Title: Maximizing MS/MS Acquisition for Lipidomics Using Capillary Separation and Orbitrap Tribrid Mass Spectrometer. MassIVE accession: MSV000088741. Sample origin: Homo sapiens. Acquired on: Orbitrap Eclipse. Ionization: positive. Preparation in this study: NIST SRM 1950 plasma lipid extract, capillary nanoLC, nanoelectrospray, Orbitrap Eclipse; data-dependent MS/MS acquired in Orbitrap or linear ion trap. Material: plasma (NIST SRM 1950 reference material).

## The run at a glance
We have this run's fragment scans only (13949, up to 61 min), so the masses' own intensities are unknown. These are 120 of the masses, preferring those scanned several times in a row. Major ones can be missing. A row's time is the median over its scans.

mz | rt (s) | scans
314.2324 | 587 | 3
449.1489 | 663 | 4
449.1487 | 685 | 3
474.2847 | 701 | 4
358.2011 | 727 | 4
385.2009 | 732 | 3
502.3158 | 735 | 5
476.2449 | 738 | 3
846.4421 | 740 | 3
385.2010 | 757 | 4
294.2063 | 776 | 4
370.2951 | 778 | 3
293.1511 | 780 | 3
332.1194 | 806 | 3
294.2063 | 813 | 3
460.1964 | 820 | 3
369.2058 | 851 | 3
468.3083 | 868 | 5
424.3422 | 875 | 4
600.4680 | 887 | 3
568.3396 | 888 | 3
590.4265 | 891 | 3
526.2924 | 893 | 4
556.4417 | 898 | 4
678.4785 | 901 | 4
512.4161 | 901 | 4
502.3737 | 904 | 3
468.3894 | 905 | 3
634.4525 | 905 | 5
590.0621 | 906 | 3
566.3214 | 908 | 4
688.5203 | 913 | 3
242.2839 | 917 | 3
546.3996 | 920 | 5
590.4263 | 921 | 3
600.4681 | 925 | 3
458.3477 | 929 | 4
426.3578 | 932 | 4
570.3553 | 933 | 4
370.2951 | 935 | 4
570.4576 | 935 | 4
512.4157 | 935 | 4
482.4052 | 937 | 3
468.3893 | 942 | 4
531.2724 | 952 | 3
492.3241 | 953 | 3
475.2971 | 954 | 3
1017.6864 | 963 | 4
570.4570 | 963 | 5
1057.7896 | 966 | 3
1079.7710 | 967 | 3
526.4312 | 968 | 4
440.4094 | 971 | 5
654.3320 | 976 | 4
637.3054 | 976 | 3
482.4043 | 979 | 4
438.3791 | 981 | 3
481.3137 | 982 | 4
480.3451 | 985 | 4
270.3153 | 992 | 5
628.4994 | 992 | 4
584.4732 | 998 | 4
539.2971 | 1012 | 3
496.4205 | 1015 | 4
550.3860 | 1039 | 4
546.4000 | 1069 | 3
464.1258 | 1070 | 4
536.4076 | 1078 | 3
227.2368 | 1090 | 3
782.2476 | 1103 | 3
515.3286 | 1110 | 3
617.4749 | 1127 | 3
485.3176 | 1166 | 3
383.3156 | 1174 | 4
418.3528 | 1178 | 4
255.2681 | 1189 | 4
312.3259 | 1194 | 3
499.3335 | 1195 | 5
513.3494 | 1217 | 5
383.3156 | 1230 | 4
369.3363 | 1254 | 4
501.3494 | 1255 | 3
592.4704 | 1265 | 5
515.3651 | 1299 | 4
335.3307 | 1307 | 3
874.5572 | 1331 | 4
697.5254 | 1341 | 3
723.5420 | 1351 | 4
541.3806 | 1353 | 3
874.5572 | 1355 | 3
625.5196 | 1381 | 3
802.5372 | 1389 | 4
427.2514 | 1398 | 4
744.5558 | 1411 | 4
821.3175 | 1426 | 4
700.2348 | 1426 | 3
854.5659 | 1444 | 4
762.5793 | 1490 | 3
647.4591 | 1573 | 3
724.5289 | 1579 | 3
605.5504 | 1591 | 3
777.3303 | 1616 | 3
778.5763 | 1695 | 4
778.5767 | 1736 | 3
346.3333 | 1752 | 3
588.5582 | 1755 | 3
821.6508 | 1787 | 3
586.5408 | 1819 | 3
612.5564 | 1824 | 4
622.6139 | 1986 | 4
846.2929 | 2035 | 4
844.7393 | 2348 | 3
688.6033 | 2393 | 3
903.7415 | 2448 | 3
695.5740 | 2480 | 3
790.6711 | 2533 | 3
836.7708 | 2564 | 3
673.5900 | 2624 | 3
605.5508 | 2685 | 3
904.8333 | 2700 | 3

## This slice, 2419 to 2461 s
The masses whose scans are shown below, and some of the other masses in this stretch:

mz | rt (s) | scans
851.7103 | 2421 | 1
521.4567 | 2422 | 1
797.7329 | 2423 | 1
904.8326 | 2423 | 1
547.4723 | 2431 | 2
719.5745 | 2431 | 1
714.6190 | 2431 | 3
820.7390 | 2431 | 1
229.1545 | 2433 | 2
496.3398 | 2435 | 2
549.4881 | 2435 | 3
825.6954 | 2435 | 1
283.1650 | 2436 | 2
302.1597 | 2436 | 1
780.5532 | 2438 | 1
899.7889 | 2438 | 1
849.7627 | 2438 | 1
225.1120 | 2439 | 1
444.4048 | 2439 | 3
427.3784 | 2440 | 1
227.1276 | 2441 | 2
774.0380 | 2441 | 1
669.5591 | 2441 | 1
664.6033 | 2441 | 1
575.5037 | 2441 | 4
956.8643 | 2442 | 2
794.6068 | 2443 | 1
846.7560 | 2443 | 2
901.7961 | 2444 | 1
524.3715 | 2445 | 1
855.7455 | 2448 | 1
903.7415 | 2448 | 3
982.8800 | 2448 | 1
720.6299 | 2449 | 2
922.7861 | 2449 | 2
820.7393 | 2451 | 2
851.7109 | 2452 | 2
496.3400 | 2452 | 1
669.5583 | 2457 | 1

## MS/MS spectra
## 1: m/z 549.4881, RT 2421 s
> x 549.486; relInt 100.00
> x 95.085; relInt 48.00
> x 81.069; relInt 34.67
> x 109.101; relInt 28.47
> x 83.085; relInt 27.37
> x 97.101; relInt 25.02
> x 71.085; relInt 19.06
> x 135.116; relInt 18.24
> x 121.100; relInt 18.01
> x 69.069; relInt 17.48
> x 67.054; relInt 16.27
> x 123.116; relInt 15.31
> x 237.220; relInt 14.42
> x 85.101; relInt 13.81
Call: The ion is C35H65O4+. Class: Glycerolipids.
Annotated peaks:
  549.486 C35H65O4+ (precursor)
  237.220 C16H29O+
  135.116 C10H15+
  123.116 C9H15+
  121.100 C9H13+
  109.101 C8H13+
  97.101 C7H13+
  95.085 C7H11+
  85.101 C6H13+
  83.085 C6H11+
  81.069 C6H9+
  71.085 C5H11+
  69.069 C5H9+
  67.054 C5H7+

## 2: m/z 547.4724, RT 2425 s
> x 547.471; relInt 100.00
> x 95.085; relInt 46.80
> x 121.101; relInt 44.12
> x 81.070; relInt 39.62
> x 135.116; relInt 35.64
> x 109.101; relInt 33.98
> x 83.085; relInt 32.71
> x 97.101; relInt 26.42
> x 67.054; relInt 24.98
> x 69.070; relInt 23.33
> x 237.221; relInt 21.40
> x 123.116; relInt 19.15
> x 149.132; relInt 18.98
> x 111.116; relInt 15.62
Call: The ion is C35H63O4+. Class: Glycerolipids.
Annotated peaks:
  547.471 C35H63O4+ (precursor)
  237.221 C16H29O+
  149.132 C11H17+
  135.116 C10H15+
  123.116 C9H15+
  121.101 C9H13+
  111.116 C8H15+
  109.101 C8H13+
  97.101 C7H13+
  95.085 C7H11+
  83.085 C6H11+
  81.070 C6H9+
  69.070 C5H9+
  67.054 C5H7+

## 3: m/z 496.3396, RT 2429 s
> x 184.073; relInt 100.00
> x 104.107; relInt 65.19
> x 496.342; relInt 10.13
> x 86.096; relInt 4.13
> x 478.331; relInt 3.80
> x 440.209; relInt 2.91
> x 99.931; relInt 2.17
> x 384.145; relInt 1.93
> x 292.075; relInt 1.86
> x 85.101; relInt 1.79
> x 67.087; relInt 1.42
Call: Fragments are those of a lysophosphatidylcholine. Mass fits LPC 16:0, C24H50NO7P, as [M+H]+.
Annotated peaks:
  496.342 C24H51NO7P+ (precursor)
  184.073 C5H15NO4P+
  104.107 C5H14NO+
  86.096 C5H12N+

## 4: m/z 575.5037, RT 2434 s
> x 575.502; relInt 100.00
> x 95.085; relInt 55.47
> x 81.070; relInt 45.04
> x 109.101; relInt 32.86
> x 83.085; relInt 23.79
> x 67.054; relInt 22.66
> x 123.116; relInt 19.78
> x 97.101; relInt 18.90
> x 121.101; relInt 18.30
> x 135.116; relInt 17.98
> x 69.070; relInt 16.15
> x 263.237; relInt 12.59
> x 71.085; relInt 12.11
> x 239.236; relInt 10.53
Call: The ion is C37H67O4+.
Annotated peaks:
  575.502 C37H67O4+ (precursor)
  263.237 C18H31O+
  239.236 C16H31O+
  135.116 C10H15+
  123.116 C9H15+
  121.101 C9H13+
  109.101 C8H13+
  97.101 C7H13+
  95.085 C7H11+
  83.085 C6H11+
  81.070 C6H9+
  71.085 C5H11+
  69.070 C5H9+
  67.054 C5H7+

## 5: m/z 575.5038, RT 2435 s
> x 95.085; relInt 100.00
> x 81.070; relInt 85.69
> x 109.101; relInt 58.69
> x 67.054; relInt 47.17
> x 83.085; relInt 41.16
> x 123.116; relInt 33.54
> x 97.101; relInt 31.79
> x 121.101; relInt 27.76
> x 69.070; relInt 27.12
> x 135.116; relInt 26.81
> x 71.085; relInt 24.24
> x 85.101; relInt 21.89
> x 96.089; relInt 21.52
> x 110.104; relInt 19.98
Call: The ion is C37H67O4+.
Annotated peaks:
  135.116 C10H15+
  123.116 C9H15+
  121.101 C9H13+
  109.101 C8H13+
  97.101 C7H13+
  95.085 C7H11+
  85.101 C6H13+
  83.085 C6H11+
  81.070 C6H9+
  71.085 C5H11+
  69.070 C5H9+
  67.054 C5H7+

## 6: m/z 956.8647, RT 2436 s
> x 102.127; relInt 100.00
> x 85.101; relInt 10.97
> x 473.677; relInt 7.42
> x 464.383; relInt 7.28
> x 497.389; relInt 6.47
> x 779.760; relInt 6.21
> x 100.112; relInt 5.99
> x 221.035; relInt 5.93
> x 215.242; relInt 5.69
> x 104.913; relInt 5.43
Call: The ion is C61H114NO6+.
Annotated peaks:
  779.760 C54H99O2+
  85.101 C6H13+

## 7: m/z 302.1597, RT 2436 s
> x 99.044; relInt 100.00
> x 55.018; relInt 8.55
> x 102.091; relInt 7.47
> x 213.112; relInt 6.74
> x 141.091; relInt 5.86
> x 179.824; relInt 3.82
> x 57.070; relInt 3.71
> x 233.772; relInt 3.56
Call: The ion is C14H24NO6+.
Annotated peaks:
  213.112 C11H17O4+ (C3H7NO2 lost)
  141.091 C8H13O2+
  99.044 C5H7O2+
  55.018 C3H3O+

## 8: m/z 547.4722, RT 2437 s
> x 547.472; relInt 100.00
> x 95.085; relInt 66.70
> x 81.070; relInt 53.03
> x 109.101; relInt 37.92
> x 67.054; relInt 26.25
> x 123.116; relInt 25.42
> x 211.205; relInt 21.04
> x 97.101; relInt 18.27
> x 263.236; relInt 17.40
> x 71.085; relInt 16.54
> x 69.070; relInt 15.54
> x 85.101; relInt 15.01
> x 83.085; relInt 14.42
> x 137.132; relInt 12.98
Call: The ion is C35H63O4+.
Annotated peaks:
  547.472 C35H63O4+ (precursor)
  263.236 C18H31O+
  211.205 C14H27O+
  137.132 C10H17+
  123.116 C9H15+
  109.101 C8H13+
  97.101 C7H13+
  95.085 C7H11+
  85.101 C6H13+
  83.085 C6H11+
  81.070 C6H9+
  71.085 C5H11+
  69.070 C5H9+
  67.054 C5H7+

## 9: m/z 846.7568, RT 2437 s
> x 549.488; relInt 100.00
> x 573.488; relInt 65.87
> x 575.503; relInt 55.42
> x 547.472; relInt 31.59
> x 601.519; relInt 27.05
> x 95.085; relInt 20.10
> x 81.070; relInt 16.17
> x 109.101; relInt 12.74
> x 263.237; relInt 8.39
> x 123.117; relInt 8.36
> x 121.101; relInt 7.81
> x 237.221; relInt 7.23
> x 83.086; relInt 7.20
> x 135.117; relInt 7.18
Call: [M+NH4]+ of TG 50:3, C53H96O6 (rule-based lipid annotation).
Annotated peaks:
  601.519 C39H69O4+
  575.503 C37H67O4+
  573.488 C37H65O4+
  549.488 C35H65O4+
  547.472 C35H63O4+
  263.237 C18H31O+
  237.221 C16H29O+
  135.117 C10H15+
  123.117 C9H15+
  121.101 C9H13+
  109.101 C8H13+
  95.085 C7H11+
  83.086 C6H11+
  81.070 C6H9+

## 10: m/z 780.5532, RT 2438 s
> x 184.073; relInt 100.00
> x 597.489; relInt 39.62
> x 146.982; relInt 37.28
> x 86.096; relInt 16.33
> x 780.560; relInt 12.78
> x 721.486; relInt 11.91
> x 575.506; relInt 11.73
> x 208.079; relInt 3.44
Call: The ion is C42H80NNaO8P+.
Annotated peaks:
  575.506 C40H65NO+•
  146.982 C2H5NaO4P+
  86.096 C5H12N+

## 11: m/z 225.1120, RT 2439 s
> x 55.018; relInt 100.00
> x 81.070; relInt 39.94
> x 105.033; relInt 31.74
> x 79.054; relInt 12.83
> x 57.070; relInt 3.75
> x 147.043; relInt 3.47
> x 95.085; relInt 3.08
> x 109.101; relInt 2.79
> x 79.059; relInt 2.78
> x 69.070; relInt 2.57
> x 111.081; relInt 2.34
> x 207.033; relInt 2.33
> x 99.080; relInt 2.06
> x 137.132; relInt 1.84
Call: The ion is C12H17O4+.
Annotated peaks:
  105.033 C7H5O+
  81.070 C6H9+
  79.054 C6H7+
  55.018 C3H3O+

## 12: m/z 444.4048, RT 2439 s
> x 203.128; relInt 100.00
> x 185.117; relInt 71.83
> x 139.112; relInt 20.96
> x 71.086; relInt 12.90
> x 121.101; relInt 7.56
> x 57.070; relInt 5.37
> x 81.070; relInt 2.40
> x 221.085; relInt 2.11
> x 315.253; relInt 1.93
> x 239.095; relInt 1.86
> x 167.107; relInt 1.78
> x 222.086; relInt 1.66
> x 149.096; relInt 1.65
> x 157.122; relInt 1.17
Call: The ion is C26H54NO4+.
Annotated peaks:
  203.128 C10H19O4+
  185.117 C10H17O3+
  139.112 C9H15O+
  121.101 C9H13+
  71.086 C5H11+
  57.070 C4H9+

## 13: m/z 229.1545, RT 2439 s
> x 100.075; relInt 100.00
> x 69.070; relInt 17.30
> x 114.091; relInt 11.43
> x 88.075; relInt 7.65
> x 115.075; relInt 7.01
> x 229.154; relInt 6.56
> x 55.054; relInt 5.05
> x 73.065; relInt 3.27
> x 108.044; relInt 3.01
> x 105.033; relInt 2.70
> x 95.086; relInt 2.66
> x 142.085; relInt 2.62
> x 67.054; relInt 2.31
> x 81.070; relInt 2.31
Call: Best ion formula, uncertain: C11H21N2O3+.
Annotated peaks:
  229.154 C11H21N2O3+ (precursor)
  115.075 C6H11O2+
  114.091 C6H12NO+
  100.075 C5H10NO+
  88.075 C4H10NO+
  69.070 C5H9+
  55.054 C4H7+

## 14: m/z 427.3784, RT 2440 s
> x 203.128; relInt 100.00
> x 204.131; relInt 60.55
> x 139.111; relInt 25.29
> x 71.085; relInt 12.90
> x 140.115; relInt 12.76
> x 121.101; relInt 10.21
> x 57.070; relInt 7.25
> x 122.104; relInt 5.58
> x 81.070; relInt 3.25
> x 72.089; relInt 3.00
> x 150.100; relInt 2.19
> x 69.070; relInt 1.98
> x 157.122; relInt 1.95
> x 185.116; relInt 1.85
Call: C26H51O4+; most likely C26H50O4 as [M+H]+. No structure assigned. Class: Fatty Acyls.
Annotated peaks:
  203.128 C10H19O4+
  139.111 C9H15O+
  121.101 C9H13+
  71.085 C5H11+
  57.070 C4H9+

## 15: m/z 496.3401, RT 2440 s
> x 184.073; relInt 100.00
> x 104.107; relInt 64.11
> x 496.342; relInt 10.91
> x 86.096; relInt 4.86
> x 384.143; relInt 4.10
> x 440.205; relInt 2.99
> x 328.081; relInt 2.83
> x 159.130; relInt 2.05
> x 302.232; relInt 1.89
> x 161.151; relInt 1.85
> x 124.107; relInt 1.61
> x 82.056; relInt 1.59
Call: [M+H]+ of LPC 16:0, C24H50NO7P (rule-based lipid annotation). The spectrum gives chain length, not branching or attachment site.
Annotated peaks:
  496.342 C24H51NO7P+ (precursor)
  184.073 C5H15NO4P+
  104.107 C5H14NO+
  86.096 C5H12N+

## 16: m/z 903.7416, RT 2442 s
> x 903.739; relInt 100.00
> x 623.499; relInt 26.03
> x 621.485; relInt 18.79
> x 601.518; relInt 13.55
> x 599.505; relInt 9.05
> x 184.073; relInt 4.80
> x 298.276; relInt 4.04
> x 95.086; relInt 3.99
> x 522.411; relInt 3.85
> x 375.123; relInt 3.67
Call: C57H100NaO6+; most likely C57H100O6 as [M+Na]+. No structure assigned.
Annotated peaks:
  903.739 C57H100NaO6+ (precursor)
  623.499 C39H68NaO4+
  601.518 C39H69O4+
  95.086 C7H11+

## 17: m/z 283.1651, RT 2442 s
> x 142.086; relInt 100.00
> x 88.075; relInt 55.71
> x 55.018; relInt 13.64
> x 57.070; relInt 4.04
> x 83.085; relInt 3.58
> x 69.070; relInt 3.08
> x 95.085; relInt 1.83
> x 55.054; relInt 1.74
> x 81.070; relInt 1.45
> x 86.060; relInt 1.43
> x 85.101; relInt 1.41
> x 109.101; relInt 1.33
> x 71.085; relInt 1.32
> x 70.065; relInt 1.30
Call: Best ion formula, uncertain: C14H23N2O4+.
Annotated peaks:
  142.086 C7H12NO2+
  88.075 C4H10NO+
  57.070 C4H9+
  55.018 C3H3O+

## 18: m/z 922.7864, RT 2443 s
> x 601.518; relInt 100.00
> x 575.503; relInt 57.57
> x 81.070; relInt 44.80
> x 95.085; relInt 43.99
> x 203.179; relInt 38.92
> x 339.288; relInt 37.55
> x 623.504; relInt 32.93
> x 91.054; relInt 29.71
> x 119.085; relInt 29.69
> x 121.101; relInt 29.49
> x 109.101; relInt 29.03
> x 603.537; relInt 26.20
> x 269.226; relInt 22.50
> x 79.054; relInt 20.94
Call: The ion is C59H104NO6+.
Annotated peaks:
  623.504 C41H67O4+
  603.537 C42H69NO+•
  601.518 C39H69O4+
  575.503 C37H67O4+
  339.288 C21H39O3+
  269.226 C20H29+
  203.179 C15H23+
  121.101 C9H13+
  119.085 C9H11+
  109.101 C8H13+
  95.085 C7H11+
  91.054 C7H7+
  81.070 C6H9+
  79.054 C6H7+

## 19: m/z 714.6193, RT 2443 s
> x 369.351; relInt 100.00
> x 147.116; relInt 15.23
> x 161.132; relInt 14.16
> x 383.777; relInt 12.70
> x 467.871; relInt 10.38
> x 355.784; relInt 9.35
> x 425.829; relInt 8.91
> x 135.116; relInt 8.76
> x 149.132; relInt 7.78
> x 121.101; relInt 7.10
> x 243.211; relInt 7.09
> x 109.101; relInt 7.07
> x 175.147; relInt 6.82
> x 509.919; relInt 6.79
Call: CE 22:6, C49H76O2, [M+NH4]+; cholesteryl ester by its class-specific fragments. Double-bond position and branching are not determined.
Annotated peaks:
  369.351 C27H45+
  243.211 C18H27+
  175.147 C13H19+
  161.132 C12H17+
  149.132 C11H17+
  147.116 C11H15+
  135.116 C10H15+
  121.101 C9H13+
  109.101 C8H13+

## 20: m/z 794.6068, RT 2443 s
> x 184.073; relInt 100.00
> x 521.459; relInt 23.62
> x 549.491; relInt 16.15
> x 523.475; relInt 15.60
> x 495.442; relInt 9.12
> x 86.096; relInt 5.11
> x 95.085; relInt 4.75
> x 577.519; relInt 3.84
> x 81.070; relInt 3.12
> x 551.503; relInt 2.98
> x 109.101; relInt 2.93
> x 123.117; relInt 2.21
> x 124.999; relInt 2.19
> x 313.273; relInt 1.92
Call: Level 3: PC O-38:5 | C46H84NO7P | [M+H]+.
Annotated peaks:
  549.491 C38H63NO+•
  523.475 C36H61NO+•
  521.459 C36H59NO+•
  184.073 C5H15NO4P+
  95.085 C7H11+
  86.096 C5H12N+

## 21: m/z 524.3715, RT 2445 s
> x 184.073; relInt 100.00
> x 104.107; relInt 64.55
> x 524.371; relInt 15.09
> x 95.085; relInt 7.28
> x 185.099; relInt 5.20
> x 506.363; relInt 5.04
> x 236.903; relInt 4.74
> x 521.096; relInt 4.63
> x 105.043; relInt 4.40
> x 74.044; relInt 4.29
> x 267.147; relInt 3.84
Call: Fragments are those of a lysophosphatidylcholine. Mass fits LPC 18:0, C26H54NO7P, as [M+H]+. Branching and the place of the chain on the backbone are not determined.
Annotated peaks:
  524.371 C26H55NO7P+ (precursor)
  184.073 C5H15NO4P+
  104.107 C5H14NO+
  95.085 C7H11+

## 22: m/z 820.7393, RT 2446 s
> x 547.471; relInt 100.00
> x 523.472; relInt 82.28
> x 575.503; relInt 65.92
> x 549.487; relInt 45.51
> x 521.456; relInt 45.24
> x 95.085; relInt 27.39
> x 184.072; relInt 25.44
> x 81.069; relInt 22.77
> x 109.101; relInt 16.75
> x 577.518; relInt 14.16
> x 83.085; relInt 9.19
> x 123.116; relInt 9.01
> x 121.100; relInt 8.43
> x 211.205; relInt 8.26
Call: [M+NH4]+ of TG 48:2, C51H94O6 (rule-based lipid annotation).
Annotated peaks:
  577.518 C37H69O4+
  575.503 C37H67O4+
  549.487 C35H65O4+
  547.471 C35H63O4+
  523.472 C33H63O4+
  521.456 C33H61O4+
  211.205 C14H27O+
  123.116 C9H15+
  121.100 C9H13+
  109.101 C8H13+
  95.085 C7H11+
  83.085 C6H11+
  81.069 C6H9+

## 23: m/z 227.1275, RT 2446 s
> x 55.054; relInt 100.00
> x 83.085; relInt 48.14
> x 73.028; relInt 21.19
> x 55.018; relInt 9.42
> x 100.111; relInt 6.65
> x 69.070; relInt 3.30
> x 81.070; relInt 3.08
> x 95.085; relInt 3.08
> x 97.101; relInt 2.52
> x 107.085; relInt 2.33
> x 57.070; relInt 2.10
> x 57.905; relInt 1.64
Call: C12H19O4+; most likely C12H18O4 as [M+H]+. No structure assigned.
Annotated peaks:
  83.085 C6H11+
  73.028 C3H5O2+
  55.054 C4H7+
  55.018 C3H3O+
Structure candidates for C12H18O4 [M+H]+, most likely first:
  1,6-Bis(acryloyloxy)hexane, C=CC(=O)OCCCCCCOC(=O)C=C: 0.49
  (3-methyl-5-prop-2-enoyloxypentyl) prop-2-enoate, C=CC(=O)OCCC(C)CCOC(=O)C=C: 0.07
  2-prop-2-enoyloxyhexyl prop-2-enoate, C=CC(=O)OCC(CCCC)OC(=O)C=C: 0.04
  5-prop-2-enoyloxyhexyl prop-2-enoate, C=CC(=O)OCCCCC(C)OC(=O)C=C: 0.04
  none of these: 0.36

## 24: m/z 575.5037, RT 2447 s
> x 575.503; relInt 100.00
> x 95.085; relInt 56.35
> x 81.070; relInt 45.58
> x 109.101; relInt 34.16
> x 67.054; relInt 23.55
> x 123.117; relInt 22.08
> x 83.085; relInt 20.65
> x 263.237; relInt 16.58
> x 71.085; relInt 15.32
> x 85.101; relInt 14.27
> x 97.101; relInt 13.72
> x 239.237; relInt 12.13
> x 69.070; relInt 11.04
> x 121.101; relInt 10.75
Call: The ion is C37H67O4+.
Annotated peaks:
  575.503 C37H67O4+ (precursor)
  263.237 C18H31O+
  239.237 C16H31O+
  123.117 C9H15+
  121.101 C9H13+
  109.101 C8H13+
  97.101 C7H13+
  95.085 C7H11+
  85.101 C6H13+
  83.085 C6H11+
  81.070 C6H9+
  71.085 C5H11+
  69.070 C5H9+
  67.054 C5H7+

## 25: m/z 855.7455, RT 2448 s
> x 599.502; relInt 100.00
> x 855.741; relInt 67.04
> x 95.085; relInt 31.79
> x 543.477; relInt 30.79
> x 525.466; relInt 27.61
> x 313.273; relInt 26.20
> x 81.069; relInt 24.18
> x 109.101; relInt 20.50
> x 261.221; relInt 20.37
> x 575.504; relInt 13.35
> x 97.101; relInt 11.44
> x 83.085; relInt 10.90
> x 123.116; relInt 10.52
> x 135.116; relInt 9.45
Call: C55H99O6+; most likely C55H98O6 as [M+H]+. No structure assigned. Class: Glycerolipids.
Annotated peaks:
  855.741 C55H99O6+ (precursor)
  599.502 C39H67O4+
  575.504 C37H67O4+
  543.477 C36H63O3+
  525.466 C36H61O2+
  313.273 C19H37O3+
  261.221 C18H29O+
  135.116 C10H15+
  123.116 C9H15+
  109.101 C8H13+
  97.101 C7H13+
  95.085 C7H11+
  83.085 C6H11+
  81.069 C6H9+

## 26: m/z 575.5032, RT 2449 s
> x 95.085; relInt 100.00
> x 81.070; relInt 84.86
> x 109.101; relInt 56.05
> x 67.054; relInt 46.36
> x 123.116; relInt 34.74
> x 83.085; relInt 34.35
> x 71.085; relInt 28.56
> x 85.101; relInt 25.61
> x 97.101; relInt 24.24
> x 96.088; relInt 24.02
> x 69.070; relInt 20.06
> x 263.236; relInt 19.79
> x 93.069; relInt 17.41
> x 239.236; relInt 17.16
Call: The ion is C37H67O4+.
Annotated peaks:
  263.236 C18H31O+
  239.236 C16H31O+
  123.116 C9H15+
  109.101 C8H13+
  97.101 C7H13+
  95.085 C7H11+
  93.069 C7H9+
  85.101 C6H13+
  83.085 C6H11+
  81.070 C6H9+
  71.085 C5H11+
  69.070 C5H9+
  67.054 C5H7+

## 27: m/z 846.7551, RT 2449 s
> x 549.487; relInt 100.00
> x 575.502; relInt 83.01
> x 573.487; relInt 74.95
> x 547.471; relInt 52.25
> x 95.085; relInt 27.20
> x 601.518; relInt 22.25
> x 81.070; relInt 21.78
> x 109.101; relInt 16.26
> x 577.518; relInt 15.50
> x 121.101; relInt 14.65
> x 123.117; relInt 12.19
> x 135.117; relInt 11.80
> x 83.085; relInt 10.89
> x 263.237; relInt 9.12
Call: triacylglycerol; TG 50:3; C53H96O6; [M+NH4]+.
Annotated peaks:
  601.518 C39H69O4+
  577.518 C37H69O4+
  575.502 C37H67O4+
  573.487 C37H65O4+
  549.487 C35H65O4+
  547.471 C35H63O4+
  263.237 C18H31O+
  135.117 C10H15+
  123.117 C9H15+
  121.101 C9H13+
  109.101 C8H13+
  95.085 C7H11+
  83.085 C6H11+
  81.070 C6H9+

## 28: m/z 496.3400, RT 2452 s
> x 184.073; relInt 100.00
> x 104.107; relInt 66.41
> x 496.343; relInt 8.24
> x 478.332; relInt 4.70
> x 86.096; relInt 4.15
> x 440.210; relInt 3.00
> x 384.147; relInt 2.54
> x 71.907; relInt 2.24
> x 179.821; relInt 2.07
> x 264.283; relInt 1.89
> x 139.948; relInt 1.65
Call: Lipid: LPC 16:0 (C24H50NO7P, [M+H]+).
Annotated peaks:
  496.343 C24H51NO7P+ (precursor)
  184.073 C5H15NO4P+
  104.107 C5H14NO+
  86.096 C5H12N+

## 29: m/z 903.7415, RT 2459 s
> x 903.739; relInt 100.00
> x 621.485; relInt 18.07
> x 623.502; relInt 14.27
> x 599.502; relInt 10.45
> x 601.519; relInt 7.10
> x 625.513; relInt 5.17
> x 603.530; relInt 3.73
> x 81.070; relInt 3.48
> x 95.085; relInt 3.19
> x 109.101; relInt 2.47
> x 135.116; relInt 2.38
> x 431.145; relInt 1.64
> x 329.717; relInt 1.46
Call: C57H100NaO6+; most likely C57H100O6 as [M+Na]+. No structure assigned.
Annotated peaks:
  903.739 C57H100NaO6+ (precursor)
  625.513 C39H70NaO4+
  603.530 C37H72NaO4+
  601.519 C39H69O4+
  599.502 C39H67O4+
  135.116 C10H15+
  109.101 C8H13+
  95.085 C7H11+
  81.070 C6H9+

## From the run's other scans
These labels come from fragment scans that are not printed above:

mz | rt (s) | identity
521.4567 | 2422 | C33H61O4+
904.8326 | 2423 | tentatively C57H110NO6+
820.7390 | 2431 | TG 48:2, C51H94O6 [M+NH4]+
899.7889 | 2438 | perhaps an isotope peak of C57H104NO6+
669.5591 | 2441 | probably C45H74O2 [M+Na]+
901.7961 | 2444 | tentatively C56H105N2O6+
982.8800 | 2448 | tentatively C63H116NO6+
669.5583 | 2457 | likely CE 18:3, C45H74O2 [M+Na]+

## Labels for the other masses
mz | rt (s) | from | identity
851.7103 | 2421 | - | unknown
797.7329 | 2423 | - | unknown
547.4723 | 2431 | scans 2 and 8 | C35H63O4+
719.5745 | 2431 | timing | probably [M+Na]+ of the molecule that gives 714.6190 (CE 22:6)
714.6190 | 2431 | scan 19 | CE 22:6, C49H76O2 [M+NH4]+
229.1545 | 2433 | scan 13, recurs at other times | tentatively C11H21N2O3+ (perhaps background, or a peak's tail)
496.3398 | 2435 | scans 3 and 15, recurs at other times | LPC 16:0, C24H50NO7P [M+H]+ (perhaps background, or a peak's tail)
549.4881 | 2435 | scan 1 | C35H65O4+
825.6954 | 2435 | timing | probably [M+Na]+ of the molecule that gives 820.7390 (TG 48:2)
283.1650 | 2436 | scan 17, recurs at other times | tentatively C14H23N2O4+ (perhaps background, or a peak's tail)
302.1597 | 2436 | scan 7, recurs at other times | C14H24NO6+ (perhaps background, or a peak's tail)
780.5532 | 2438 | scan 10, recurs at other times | C42H80NNaO8P+ (perhaps background, or a peak's tail)
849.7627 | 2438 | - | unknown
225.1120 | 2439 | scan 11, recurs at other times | C12H17O4+ (perhaps background, or a peak's tail)
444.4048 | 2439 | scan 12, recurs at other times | C26H54NO4+ (perhaps background, or a peak's tail)
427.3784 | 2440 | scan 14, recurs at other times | probably C26H50O4 [M+H]+ (perhaps background, or a peak's tail)
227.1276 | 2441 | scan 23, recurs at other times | probably C12H18O4 [M+H]+ (perhaps background, or a peak's tail)
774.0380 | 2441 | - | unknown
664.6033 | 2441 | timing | probably [M+NH4]+ of the molecule that gives 669.5591 (C45H74O2)
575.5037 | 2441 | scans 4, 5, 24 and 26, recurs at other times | C37H67O4+ (perhaps background, or a peak's tail)
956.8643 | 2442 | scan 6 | C61H114NO6+
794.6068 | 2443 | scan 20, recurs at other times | PC O-38:5, C46H84NO7P [M+H]+ (perhaps background, or a peak's tail)
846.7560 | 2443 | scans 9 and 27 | TG 50:3, C53H96O6 [M+NH4]+
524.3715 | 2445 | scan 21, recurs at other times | LPC 18:0, C26H54NO7P [M+H]+ (perhaps background, or a peak's tail)
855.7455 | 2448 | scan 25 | probably C55H98O6 [M+H]+
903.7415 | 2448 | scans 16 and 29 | probably C57H100O6 [M+Na]+
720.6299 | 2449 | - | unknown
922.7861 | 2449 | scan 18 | C59H104NO6+
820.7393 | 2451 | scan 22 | TG 48:2, C51H94O6 [M+NH4]+
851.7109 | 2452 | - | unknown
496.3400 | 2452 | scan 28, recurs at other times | LPC 16:0, C24H50NO7P [M+H]+ (perhaps background, or a peak's tail)

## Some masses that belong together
- At 2431 s, 2 masses probably come from one molecule, CE 22:6 (C49H76O2): 714.6190 [M+NH4]+ and 719.5745 [M+Na]+.
- At 2431 s, 2 masses probably come from one molecule, TG 48:2 (C51H94O6): 820.7390 [M+NH4]+ and 825.6954 [M+Na]+.
- At 2441 s, 2 masses probably come from one molecule, C45H74O2: 669.5591 [M+Na]+ and 664.6033 [M+NH4]+.